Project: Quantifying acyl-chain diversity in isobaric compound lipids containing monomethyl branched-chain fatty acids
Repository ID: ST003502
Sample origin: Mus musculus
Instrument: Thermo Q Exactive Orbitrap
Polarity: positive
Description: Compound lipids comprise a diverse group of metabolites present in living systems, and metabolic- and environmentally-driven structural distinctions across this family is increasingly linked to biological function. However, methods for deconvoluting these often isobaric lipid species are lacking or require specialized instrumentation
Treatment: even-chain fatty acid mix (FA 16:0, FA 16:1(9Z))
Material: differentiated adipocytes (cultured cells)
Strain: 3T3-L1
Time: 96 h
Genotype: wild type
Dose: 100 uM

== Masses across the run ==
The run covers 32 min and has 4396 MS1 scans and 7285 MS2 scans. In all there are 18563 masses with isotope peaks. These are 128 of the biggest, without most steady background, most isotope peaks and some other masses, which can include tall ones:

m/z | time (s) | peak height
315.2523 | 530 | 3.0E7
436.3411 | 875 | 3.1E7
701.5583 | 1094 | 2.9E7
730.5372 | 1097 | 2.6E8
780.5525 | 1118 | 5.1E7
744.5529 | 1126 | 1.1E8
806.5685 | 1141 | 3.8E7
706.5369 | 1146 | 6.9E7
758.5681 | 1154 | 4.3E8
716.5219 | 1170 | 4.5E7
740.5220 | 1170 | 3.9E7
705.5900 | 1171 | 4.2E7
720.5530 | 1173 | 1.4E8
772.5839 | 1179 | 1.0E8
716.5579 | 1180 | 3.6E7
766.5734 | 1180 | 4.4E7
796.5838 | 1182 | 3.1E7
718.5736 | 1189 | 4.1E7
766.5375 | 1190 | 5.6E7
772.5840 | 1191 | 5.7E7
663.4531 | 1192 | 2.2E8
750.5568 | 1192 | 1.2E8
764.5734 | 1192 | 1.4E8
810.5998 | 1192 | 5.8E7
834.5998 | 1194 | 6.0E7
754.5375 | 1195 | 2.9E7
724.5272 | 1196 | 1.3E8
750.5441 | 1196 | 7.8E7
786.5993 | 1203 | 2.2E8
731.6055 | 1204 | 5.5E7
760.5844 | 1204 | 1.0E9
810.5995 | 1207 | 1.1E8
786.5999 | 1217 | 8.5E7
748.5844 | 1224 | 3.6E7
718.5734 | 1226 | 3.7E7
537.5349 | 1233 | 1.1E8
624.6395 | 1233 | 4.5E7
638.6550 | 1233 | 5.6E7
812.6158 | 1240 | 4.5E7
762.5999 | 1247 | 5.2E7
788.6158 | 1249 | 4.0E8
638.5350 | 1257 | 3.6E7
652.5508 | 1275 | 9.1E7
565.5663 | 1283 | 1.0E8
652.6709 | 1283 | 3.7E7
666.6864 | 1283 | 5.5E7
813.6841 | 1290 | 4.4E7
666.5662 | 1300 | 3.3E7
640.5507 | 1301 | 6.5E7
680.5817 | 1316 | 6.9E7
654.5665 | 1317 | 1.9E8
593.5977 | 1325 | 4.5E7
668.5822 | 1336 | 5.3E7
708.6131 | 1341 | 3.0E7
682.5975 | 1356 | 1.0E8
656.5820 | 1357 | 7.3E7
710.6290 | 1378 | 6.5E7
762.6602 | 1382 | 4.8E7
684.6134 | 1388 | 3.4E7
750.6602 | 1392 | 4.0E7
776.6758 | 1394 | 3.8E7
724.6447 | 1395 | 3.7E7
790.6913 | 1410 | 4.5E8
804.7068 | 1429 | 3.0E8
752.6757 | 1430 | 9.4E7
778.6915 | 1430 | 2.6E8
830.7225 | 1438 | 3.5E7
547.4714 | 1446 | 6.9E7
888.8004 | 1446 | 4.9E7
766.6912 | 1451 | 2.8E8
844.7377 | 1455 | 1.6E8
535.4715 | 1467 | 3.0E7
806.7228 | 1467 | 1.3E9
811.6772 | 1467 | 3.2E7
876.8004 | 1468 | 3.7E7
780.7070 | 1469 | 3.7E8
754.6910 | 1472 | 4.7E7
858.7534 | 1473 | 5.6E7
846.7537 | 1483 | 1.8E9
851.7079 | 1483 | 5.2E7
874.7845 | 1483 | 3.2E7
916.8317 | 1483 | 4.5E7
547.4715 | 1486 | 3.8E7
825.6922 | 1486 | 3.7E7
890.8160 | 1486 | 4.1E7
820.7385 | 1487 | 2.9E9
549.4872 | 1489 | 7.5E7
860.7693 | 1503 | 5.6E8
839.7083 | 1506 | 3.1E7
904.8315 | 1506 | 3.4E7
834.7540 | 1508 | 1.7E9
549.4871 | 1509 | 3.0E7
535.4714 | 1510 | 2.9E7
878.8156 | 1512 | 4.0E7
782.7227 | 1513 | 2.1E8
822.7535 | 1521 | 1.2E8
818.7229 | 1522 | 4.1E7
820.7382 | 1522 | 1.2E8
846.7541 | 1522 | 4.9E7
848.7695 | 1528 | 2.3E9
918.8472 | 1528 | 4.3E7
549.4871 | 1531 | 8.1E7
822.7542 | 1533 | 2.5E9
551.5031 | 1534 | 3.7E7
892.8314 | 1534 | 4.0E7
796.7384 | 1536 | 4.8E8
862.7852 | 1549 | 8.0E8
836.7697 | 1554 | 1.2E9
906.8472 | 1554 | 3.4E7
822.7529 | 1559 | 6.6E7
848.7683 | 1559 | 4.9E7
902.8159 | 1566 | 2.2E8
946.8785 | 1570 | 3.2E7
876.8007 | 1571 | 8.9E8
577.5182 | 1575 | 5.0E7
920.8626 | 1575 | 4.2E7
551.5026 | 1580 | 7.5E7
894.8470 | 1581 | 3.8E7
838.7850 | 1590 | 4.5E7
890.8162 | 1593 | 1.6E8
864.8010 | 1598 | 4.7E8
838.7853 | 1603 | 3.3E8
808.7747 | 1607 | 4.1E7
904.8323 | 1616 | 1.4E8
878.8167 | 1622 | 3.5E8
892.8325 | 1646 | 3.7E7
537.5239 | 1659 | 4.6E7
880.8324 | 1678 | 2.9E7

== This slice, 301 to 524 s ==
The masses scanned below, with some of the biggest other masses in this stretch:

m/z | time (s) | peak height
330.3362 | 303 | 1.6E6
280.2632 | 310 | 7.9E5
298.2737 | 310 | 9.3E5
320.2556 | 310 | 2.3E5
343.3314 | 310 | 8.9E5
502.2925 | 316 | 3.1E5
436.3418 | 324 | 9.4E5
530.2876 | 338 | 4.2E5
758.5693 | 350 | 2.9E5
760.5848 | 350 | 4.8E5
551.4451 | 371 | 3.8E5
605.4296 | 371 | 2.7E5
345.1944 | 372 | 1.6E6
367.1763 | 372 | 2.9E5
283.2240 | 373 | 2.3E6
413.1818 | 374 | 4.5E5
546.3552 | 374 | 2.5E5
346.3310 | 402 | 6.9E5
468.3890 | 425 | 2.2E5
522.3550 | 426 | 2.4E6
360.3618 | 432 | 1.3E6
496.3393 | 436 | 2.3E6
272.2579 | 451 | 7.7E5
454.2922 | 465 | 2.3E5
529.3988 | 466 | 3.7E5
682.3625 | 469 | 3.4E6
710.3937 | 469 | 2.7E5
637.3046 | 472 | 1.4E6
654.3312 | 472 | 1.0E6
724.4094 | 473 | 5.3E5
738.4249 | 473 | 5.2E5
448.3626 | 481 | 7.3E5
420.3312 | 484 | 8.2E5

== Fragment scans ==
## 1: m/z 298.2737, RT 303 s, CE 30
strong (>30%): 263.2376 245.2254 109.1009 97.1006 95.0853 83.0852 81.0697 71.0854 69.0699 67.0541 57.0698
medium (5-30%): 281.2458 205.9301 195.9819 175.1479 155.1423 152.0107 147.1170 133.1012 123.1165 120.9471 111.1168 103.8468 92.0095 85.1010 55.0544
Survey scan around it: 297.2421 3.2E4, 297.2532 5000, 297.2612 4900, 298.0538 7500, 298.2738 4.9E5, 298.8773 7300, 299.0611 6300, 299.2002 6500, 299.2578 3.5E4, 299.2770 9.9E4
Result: Composition C18H36NO2+; not identified further. (p = 1.00).
Annotated peaks:
  55.0544 = C4H7+
  57.0698 = C4H9+
  67.0541 = C5H7+
  69.0699 = C5H9+
  71.0854 = C5H11+
  81.0697 = C6H9+
  83.0852 = C6H11+
  85.1010 = C6H13+
  95.0853 = C7H11+
  97.1006 = C7H13+
  109.1009 = C8H13+
  111.1168 = C8H15+
  123.1165 = C9H15+
  133.1012 = C10H13+
  147.1170 = C11H15+
  155.1423 = C10H19O+
  245.2254 = C18H29+ (loss of 2 H2O + NH3)

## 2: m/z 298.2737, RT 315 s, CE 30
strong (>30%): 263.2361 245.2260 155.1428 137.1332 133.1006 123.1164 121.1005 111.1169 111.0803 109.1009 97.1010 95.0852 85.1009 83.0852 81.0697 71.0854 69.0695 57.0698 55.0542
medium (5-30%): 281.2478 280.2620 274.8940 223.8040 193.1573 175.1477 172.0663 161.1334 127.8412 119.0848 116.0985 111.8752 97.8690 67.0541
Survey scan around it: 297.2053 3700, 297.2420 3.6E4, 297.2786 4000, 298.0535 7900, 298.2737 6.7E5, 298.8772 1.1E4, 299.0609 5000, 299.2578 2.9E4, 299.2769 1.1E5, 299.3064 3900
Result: Composition C18H36NO2+; not identified further. (p = 1.00).
Annotated peaks:
  55.0542 = C4H7+
  57.0698 = C4H9+
  67.0541 = C5H7+
  69.0695 = C5H9+
  71.0854 = C5H11+
  81.0697 = C6H9+
  83.0852 = C6H11+
  85.1009 = C6H13+
  95.0852 = C7H11+
  97.1010 = C7H13+
  109.1009 = C8H13+
  111.0803 = C7H11O+
  111.1169 = C8H15+
  119.0848 = C9H11+
  121.1005 = C9H13+
  123.1164 = C9H15+
  133.1006 = C10H13+
  155.1428 = C10H19O+
  245.2260 = C18H29+ (loss of 2 H2O + NH3)
  263.2361 = C18H31O+ (loss of H2O + NH3)
  280.2620 = C18H34NO+ (loss of H2O)

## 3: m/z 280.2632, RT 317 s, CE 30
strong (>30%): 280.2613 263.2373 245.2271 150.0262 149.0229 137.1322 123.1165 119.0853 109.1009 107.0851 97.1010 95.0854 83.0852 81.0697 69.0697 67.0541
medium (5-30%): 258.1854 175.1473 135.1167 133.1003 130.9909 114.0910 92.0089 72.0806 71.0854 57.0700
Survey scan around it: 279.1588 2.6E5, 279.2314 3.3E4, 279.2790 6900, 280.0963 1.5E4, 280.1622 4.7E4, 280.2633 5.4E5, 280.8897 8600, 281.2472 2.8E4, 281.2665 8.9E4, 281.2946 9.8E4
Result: Composition C18H34NO+; not identified further. (p = 0.98).
Annotated peaks:
  57.0700 = C4H9+
  67.0541 = C5H7+
  69.0697 = C5H9+
  71.0854 = C5H11+
  72.0806 = C4H10N+
  81.0697 = C6H9+
  83.0852 = C6H11+
  95.0854 = C7H11+
  97.1010 = C7H13+
  107.0851 = C8H11+
  109.1009 = C8H13+
  114.0910 = C6H12NO+
  119.0853 = C9H11+
  123.1165 = C9H15+
  133.1003 = C10H13+
  135.1167 = C10H15+
  137.1322 = C10H17+
  280.2613 = precursor

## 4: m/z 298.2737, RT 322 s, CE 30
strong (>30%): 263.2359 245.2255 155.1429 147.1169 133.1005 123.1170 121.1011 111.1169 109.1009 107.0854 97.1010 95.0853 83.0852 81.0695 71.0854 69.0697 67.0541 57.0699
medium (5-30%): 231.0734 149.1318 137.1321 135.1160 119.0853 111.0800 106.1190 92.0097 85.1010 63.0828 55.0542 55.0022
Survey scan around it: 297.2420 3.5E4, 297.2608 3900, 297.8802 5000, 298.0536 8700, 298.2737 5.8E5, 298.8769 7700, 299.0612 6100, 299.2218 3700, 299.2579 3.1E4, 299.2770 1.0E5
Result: Composition C18H36NO2+; not identified further. (p = 1.00).
Annotated peaks:
  55.0542 = C4H7+
  57.0699 = C4H9+
  67.0541 = C5H7+
  69.0697 = C5H9+
  71.0854 = C5H11+
  81.0695 = C6H9+
  83.0852 = C6H11+
  85.1010 = C6H13+
  95.0853 = C7H11+
  97.1010 = C7H13+
  107.0854 = C8H11+
  109.1009 = C8H13+
  111.0800 = C7H11O+
  111.1169 = C8H15+
  119.0853 = C9H11+
  121.1011 = C9H13+
  123.1170 = C9H15+
  133.1005 = C10H13+
  135.1160 = C10H15+
  137.1321 = C10H17+
  147.1169 = C11H15+
  149.1318 = C11H17+
  155.1429 = C10H19O+
  245.2255 = C18H29+ (loss of 2 H2O + NH3)
  263.2359 = C18H31O+ (loss of H2O + NH3)

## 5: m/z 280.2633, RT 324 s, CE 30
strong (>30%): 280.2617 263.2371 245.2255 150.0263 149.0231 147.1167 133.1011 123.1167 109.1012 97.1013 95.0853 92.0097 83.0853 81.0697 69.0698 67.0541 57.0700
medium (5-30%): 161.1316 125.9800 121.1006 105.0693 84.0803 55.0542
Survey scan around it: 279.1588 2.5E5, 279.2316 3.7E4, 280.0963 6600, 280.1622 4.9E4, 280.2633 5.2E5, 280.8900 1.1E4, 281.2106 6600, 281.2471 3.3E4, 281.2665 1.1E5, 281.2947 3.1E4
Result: Composition C18H34NO+; not identified further. (p = 0.98).
Annotated peaks:
  55.0542 = C4H7+
  57.0700 = C4H9+
  67.0541 = C5H7+
  69.0698 = C5H9+
  81.0697 = C6H9+
  83.0853 = C6H11+
  84.0803 = C5H10N+
  95.0853 = C7H11+
  97.1013 = C7H13+
  105.0693 = C8H9+
  109.1012 = C8H13+
  121.1006 = C9H13+
  123.1167 = C9H15+
  133.1011 = C10H13+
  147.1167 = C11H15+
  245.2255 = C18H29+ (loss of H2O + NH3)
  263.2371 = C18H31O+ (loss of NH3)
  280.2617 = precursor

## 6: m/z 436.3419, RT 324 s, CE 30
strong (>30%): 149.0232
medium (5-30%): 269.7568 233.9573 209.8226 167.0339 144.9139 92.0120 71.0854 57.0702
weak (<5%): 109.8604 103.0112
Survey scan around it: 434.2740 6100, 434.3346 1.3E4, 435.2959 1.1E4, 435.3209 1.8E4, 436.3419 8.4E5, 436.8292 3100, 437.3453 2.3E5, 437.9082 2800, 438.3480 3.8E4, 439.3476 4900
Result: Likely formula C26H42O4 ([M+NH4]+, ion C26H46NO4+). (p = 0.91). Class: Benzene and substituted derivatives.
Chance of each structure for C26H42O4 [M+NH4]+:
  0.11 Dinonyl phthalate, CCCCCCCCCOC(=O)c1ccccc1C(=O)OCCCCCCCCC
  0.05 Octyl decyl phthalate, CCCCCCCCCCOC(=O)c1ccccc1C(=O)OCCCCCCCC
  0.04 1-O-heptyl 2-O-undecyl benzene-1,2-dicarboxylate, CCCCCCCCCCCOC(=O)c1ccccc1C(=O)OCCCCCCC
  0.03 bis(2-ethylheptyl) benzene-1,2-dicarboxylate, CCCCCC(CC)COC(=O)c1ccccc1C(=O)OCC(CC)CCCCC
  0.77 none of these
Annotated peaks:
  57.0702 = C4H9+
  71.0854 = C5H11+
  149.0232 = C8H5O3+
  167.0339 = C8H7O4+

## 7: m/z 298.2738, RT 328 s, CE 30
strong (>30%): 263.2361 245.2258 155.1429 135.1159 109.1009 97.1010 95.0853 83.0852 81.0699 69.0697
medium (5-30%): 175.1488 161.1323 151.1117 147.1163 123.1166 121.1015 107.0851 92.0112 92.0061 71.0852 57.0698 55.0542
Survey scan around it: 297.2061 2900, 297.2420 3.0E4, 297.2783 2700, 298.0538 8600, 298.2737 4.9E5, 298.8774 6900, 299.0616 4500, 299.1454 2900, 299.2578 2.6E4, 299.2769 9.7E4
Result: Composition C18H36NO2+; not identified further. (p = 1.00).
Annotated peaks:
  55.0542 = C4H7+
  57.0698 = C4H9+
  69.0697 = C5H9+
  71.0852 = C5H11+
  81.0699 = C6H9+
  83.0852 = C6H11+
  95.0853 = C7H11+
  97.1010 = C7H13+
  107.0851 = C8H11+
  109.1009 = C8H13+
  121.1015 = C9H13+
  123.1166 = C9H15+
  135.1159 = C10H15+
  147.1163 = C11H15+
  151.1117 = C10H15O+
  155.1429 = C10H19O+
  161.1323 = C12H17+
  245.2258 = C18H29+ (loss of 2 H2O + NH3)
  263.2361 = C18H31O+ (loss of H2O + NH3)

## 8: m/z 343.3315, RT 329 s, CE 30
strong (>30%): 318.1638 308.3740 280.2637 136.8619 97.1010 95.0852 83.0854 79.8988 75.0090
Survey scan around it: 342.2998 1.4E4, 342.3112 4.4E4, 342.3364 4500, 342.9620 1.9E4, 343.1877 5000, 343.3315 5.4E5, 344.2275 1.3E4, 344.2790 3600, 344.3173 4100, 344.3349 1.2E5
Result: Composition C20H43N2O2+; not identified further. (p = 0.97).
Annotated peaks:
  83.0854 = C6H11+
  95.0852 = C7H11+
  97.1010 = C7H13+
  280.2637 = C18H34NO+

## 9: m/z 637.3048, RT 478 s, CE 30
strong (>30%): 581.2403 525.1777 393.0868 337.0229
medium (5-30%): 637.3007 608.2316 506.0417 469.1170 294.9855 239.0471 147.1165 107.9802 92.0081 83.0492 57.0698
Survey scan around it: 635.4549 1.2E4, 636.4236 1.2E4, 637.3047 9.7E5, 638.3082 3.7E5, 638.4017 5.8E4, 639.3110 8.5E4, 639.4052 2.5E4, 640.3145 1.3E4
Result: [M+H]+ of C33H50O8P2; best candidate, uncertain: CC(C)(C)c1ccc(OP2(=O)OCC3(CO2)COP(=O)(Oc2ccc(C(C)(C)C)cc2C(C)(C)C)OC3)c(C(C)(C)C)c1. (p = 0.65). Class: Organic phosphoric acids and derivatives.
Chance of each structure for C33H50O8P2 [M+H]+:
  0.65 CC(C)(C)c1ccc(OP2(=O)OCC3(CO2)COP(=O)(Oc2ccc(C(C)(C)C)cc2C(C)(C)C)OC3)c(C(C)(C)C)c1
  0.35 none of these
Annotated peaks:
  57.0698 = C4H9+
  83.0492 = C5H7O+
  147.1165 = C11H15+
  239.0471 = C11H12O4P+
  337.0229 = C11H15O8P2+
  469.1170 = C21H27O8P2+
  525.1777 = C25H35O8P2+
  581.2403 = C29H43O8P2+ (loss of C4H8)
  637.3007 = precursor

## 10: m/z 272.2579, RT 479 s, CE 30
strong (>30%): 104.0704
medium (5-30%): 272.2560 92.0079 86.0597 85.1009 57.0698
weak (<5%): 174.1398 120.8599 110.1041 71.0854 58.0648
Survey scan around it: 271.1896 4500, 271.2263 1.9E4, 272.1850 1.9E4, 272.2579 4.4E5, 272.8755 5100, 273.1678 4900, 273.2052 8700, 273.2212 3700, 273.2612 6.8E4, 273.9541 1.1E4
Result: [M+H]+ of C16H33NO2; probably 2-(Dodecyldimethylammonio)acetate, CCCCCCCCCCCC[N+](C)(C)CC(=O)[O-] or a near isomer. (p = 0.80). Class: Carboxylic acids and derivatives.
Annotated peaks:
  57.0698 = C4H9+
  58.0648 = C3H8N+
  71.0854 = C5H11+
  85.1009 = C6H13+
  86.0597 = C4H8NO+
  104.0704 = C4H10NO2+
  272.2560 = precursor

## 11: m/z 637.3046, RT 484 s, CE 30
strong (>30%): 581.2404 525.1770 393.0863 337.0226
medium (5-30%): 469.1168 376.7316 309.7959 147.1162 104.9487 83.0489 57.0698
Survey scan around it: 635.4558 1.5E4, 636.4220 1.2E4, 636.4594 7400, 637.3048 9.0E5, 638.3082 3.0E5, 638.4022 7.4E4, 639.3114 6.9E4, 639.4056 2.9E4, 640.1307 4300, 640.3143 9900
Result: [M+H]+ of C33H50O8P2; best candidate, uncertain: CC(C)(C)c1ccc(OP2(=O)OCC3(CO2)COP(=O)(Oc2ccc(C(C)(C)C)cc2C(C)(C)C)OC3)c(C(C)(C)C)c1. (p = 0.65). Class: Organic phosphoric acids and derivatives.
Chance of each structure for C33H50O8P2 [M+H]+:
  0.65 CC(C)(C)c1ccc(OP2(=O)OCC3(CO2)COP(=O)(Oc2ccc(C(C)(C)C)cc2C(C)(C)C)OC3)c(C(C)(C)C)c1
  0.35 none of these
Annotated peaks:
  57.0698 = C4H9+
  83.0489 = C5H7O+
  147.1162 = C11H15+
  337.0226 = C11H15O8P2+
  393.0863 = C15H23O8P2+
  469.1168 = C21H27O8P2+
  525.1770 = C25H35O8P2+
  581.2404 = C29H43O8P2+ (loss of C4H8)

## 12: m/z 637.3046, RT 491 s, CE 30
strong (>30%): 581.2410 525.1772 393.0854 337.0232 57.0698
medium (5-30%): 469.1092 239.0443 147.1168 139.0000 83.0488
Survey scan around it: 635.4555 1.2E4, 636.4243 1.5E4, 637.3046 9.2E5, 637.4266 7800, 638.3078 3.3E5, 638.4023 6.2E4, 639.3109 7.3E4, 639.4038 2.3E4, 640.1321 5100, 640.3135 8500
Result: [M+H]+ of C33H50O8P2; best candidate, uncertain: CC(C)(C)c1ccc(OP2(=O)OCC3(CO2)COP(=O)(Oc2ccc(C(C)(C)C)cc2C(C)(C)C)OC3)c(C(C)(C)C)c1. (p = 0.65). Class: Organic phosphoric acids and derivatives.
Chance of each structure for C33H50O8P2 [M+H]+:
  0.65 CC(C)(C)c1ccc(OP2(=O)OCC3(CO2)COP(=O)(Oc2ccc(C(C)(C)C)cc2C(C)(C)C)OC3)c(C(C)(C)C)c1
  0.35 none of these
Annotated peaks:
  57.0698 = C4H9+
  83.0488 = C5H7O+
  147.1168 = C11H15+
  239.0443 = C4H17O7P2+
  337.0232 = C11H15O8P2+
  393.0854 = C15H23O8P2+
  525.1772 = C25H35O8P2+
  581.2410 = C29H43O8P2+ (loss of C4H8)

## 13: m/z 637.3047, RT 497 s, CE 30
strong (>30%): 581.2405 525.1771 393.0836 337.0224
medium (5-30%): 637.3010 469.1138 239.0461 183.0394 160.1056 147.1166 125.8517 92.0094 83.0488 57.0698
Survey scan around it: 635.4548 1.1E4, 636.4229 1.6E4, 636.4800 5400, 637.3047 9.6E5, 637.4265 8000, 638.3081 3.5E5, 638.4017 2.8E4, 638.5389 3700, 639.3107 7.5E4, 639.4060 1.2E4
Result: [M+H]+ of C33H50O8P2; best candidate, uncertain: CC(C)(C)c1ccc(OP2(=O)OCC3(CO2)COP(=O)(Oc2ccc(C(C)(C)C)cc2C(C)(C)C)OC3)c(C(C)(C)C)c1. (p = 0.65). Class: Organic phosphoric acids and derivatives.
Chance of each structure for C33H50O8P2 [M+H]+:
  0.65 CC(C)(C)c1ccc(OP2(=O)OCC3(CO2)COP(=O)(Oc2ccc(C(C)(C)C)cc2C(C)(C)C)OC3)c(C(C)(C)C)c1
  0.35 none of these
Annotated peaks:
  57.0698 = C4H9+
  83.0488 = C5H7O+
  147.1166 = C11H15+
  239.0461 = C11H12O4P+
  337.0224 = C11H15O8P2+
  525.1771 = C25H35O8P2+
  581.2405 = C29H43O8P2+ (loss of C4H8)
  637.3010 = precursor

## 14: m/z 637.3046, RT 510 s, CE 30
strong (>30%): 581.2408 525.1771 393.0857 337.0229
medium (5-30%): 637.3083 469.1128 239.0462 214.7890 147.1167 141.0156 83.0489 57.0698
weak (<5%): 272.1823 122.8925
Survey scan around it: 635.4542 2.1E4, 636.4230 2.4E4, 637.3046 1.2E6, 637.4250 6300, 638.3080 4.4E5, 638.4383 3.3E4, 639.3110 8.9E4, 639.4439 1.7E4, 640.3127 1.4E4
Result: [M+H]+ of C33H50O8P2; best candidate, uncertain: CC(C)(C)c1ccc(OP2(=O)OCC3(CO2)COP(=O)(Oc2ccc(C(C)(C)C)cc2C(C)(C)C)OC3)c(C(C)(C)C)c1. (p = 0.65). Class: Organic phosphoric acids and derivatives.
Chance of each structure for C33H50O8P2 [M+H]+:
  0.65 CC(C)(C)c1ccc(OP2(=O)OCC3(CO2)COP(=O)(Oc2ccc(C(C)(C)C)cc2C(C)(C)C)OC3)c(C(C)(C)C)c1
  0.35 none of these
Annotated peaks:
  57.0698 = C4H9+
  83.0489 = C5H7O+
  147.1167 = C11H15+
  239.0462 = C11H12O4P+
  337.0229 = C11H15O8P2+
  393.0857 = C15H23O8P2+
  525.1771 = C25H35O8P2+
  581.2408 = C29H43O8P2+ (loss of C4H8)
  637.3083 = precursor

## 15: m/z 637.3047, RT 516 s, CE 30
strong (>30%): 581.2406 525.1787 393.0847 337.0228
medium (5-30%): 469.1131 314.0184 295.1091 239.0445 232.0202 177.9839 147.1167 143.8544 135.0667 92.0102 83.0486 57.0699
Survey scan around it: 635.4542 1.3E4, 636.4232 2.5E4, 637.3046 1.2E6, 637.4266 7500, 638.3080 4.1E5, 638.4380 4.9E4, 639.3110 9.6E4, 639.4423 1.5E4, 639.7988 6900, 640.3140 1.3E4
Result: [M+H]+ of C33H50O8P2; best candidate, uncertain: CC(C)(C)c1ccc(OP2(=O)OCC3(CO2)COP(=O)(Oc2ccc(C(C)(C)C)cc2C(C)(C)C)OC3)c(C(C)(C)C)c1. (p = 0.65). Class: Organic phosphoric acids and derivatives.
Chance of each structure for C33H50O8P2 [M+H]+:
  0.65 CC(C)(C)c1ccc(OP2(=O)OCC3(CO2)COP(=O)(Oc2ccc(C(C)(C)C)cc2C(C)(C)C)OC3)c(C(C)(C)C)c1
  0.35 none of these
Annotated peaks:
  57.0699 = C4H9+
  83.0486 = C5H7O+
  147.1167 = C11H15+
  239.0445 = C4H17O7P2+
  295.1091 = C15H20O4P+
  337.0228 = C11H15O8P2+
  393.0847 = C15H23O8P2+
  525.1787 = C25H35O8P2+
  581.2406 = C29H43O8P2+ (loss of C4H8)

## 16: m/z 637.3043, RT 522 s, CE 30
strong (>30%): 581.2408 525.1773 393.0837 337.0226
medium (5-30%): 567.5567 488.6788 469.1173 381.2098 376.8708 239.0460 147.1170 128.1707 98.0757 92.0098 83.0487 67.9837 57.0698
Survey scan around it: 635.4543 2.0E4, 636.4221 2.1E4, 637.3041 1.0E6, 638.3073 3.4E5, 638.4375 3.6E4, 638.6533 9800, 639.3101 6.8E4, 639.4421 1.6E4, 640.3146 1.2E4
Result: [M+H]+ of C33H50O8P2; best candidate, uncertain: CC(C)(C)c1ccc(OP2(=O)OCC3(CO2)COP(=O)(Oc2ccc(C(C)(C)C)cc2C(C)(C)C)OC3)c(C(C)(C)C)c1. (p = 0.65). Class: Organic phosphoric acids and derivatives.
Chance of each structure for C33H50O8P2 [M+H]+:
  0.65 CC(C)(C)c1ccc(OP2(=O)OCC3(CO2)COP(=O)(Oc2ccc(C(C)(C)C)cc2C(C)(C)C)OC3)c(C(C)(C)C)c1
  0.35 none of these
Annotated peaks:
  57.0698 = C4H9+
  83.0487 = C5H7O+
  147.1170 = C11H15+
  239.0460 = C11H12O4P+
  337.0226 = C11H15O8P2+
  469.1173 = C21H27O8P2+
  525.1773 = C25H35O8P2+
  581.2408 = C29H43O8P2+ (loss of C4H8)

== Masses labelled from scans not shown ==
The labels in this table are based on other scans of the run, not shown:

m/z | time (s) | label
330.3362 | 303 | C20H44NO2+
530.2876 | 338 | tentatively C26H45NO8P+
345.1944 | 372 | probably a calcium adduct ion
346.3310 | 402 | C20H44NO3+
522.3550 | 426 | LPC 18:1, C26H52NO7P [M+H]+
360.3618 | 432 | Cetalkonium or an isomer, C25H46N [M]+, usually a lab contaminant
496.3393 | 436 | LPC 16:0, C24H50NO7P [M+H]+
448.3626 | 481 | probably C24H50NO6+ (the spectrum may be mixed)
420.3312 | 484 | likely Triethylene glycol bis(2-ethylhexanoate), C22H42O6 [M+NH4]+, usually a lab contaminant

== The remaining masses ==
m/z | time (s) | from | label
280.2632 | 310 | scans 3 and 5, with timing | C18H34NO+, probably an in-source fragment of the molecule that gives 343.3314 (C20H43N2O2+)
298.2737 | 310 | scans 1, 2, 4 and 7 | C18H36NO2+
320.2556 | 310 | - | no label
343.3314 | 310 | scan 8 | C20H43N2O2+
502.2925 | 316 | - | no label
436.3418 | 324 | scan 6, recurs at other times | probably C26H42O4 [M+NH4]+ (perhaps background, or a peak's tail)
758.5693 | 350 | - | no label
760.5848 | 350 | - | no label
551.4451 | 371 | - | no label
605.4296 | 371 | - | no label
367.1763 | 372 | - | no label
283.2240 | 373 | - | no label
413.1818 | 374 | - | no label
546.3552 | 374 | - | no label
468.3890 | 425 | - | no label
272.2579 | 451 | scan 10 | likely 2-(Dodecyldimethylammonio)acetate or an isomer, C16H33NO2 [M+H]+, usually a lab contaminant
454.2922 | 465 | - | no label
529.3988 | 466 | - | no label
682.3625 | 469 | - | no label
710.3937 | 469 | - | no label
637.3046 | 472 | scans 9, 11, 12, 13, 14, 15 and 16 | tentatively CC(C)(C)c1ccc(OP2(=O)OCC3(CO2)COP(=O)(Oc2ccc(C(C)(C)C)cc2C(C)(C)C)OC3)c(C(C)(C)C)c1, C33H50O8P2 [M+H]+, usually a lab contaminant
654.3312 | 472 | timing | probably [M+NH4]+ of the molecule that gives 637.3046 (C33H50O8P2), usually a lab contaminant
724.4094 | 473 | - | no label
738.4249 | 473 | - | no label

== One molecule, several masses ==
- At 472 s, 2 masses probably come from one molecule, tentatively CC(C)(C)c1ccc(OP2(=O)OCC3(CO2)COP(=O)(Oc2ccc(C(C)(C)C)cc2C(C)(C)C)OC3)c(C(C)(C)C)c1 (C33H50O8P2), usually a lab contaminant: 637.3046 [M+H]+ and 654.3312 [M+NH4]+.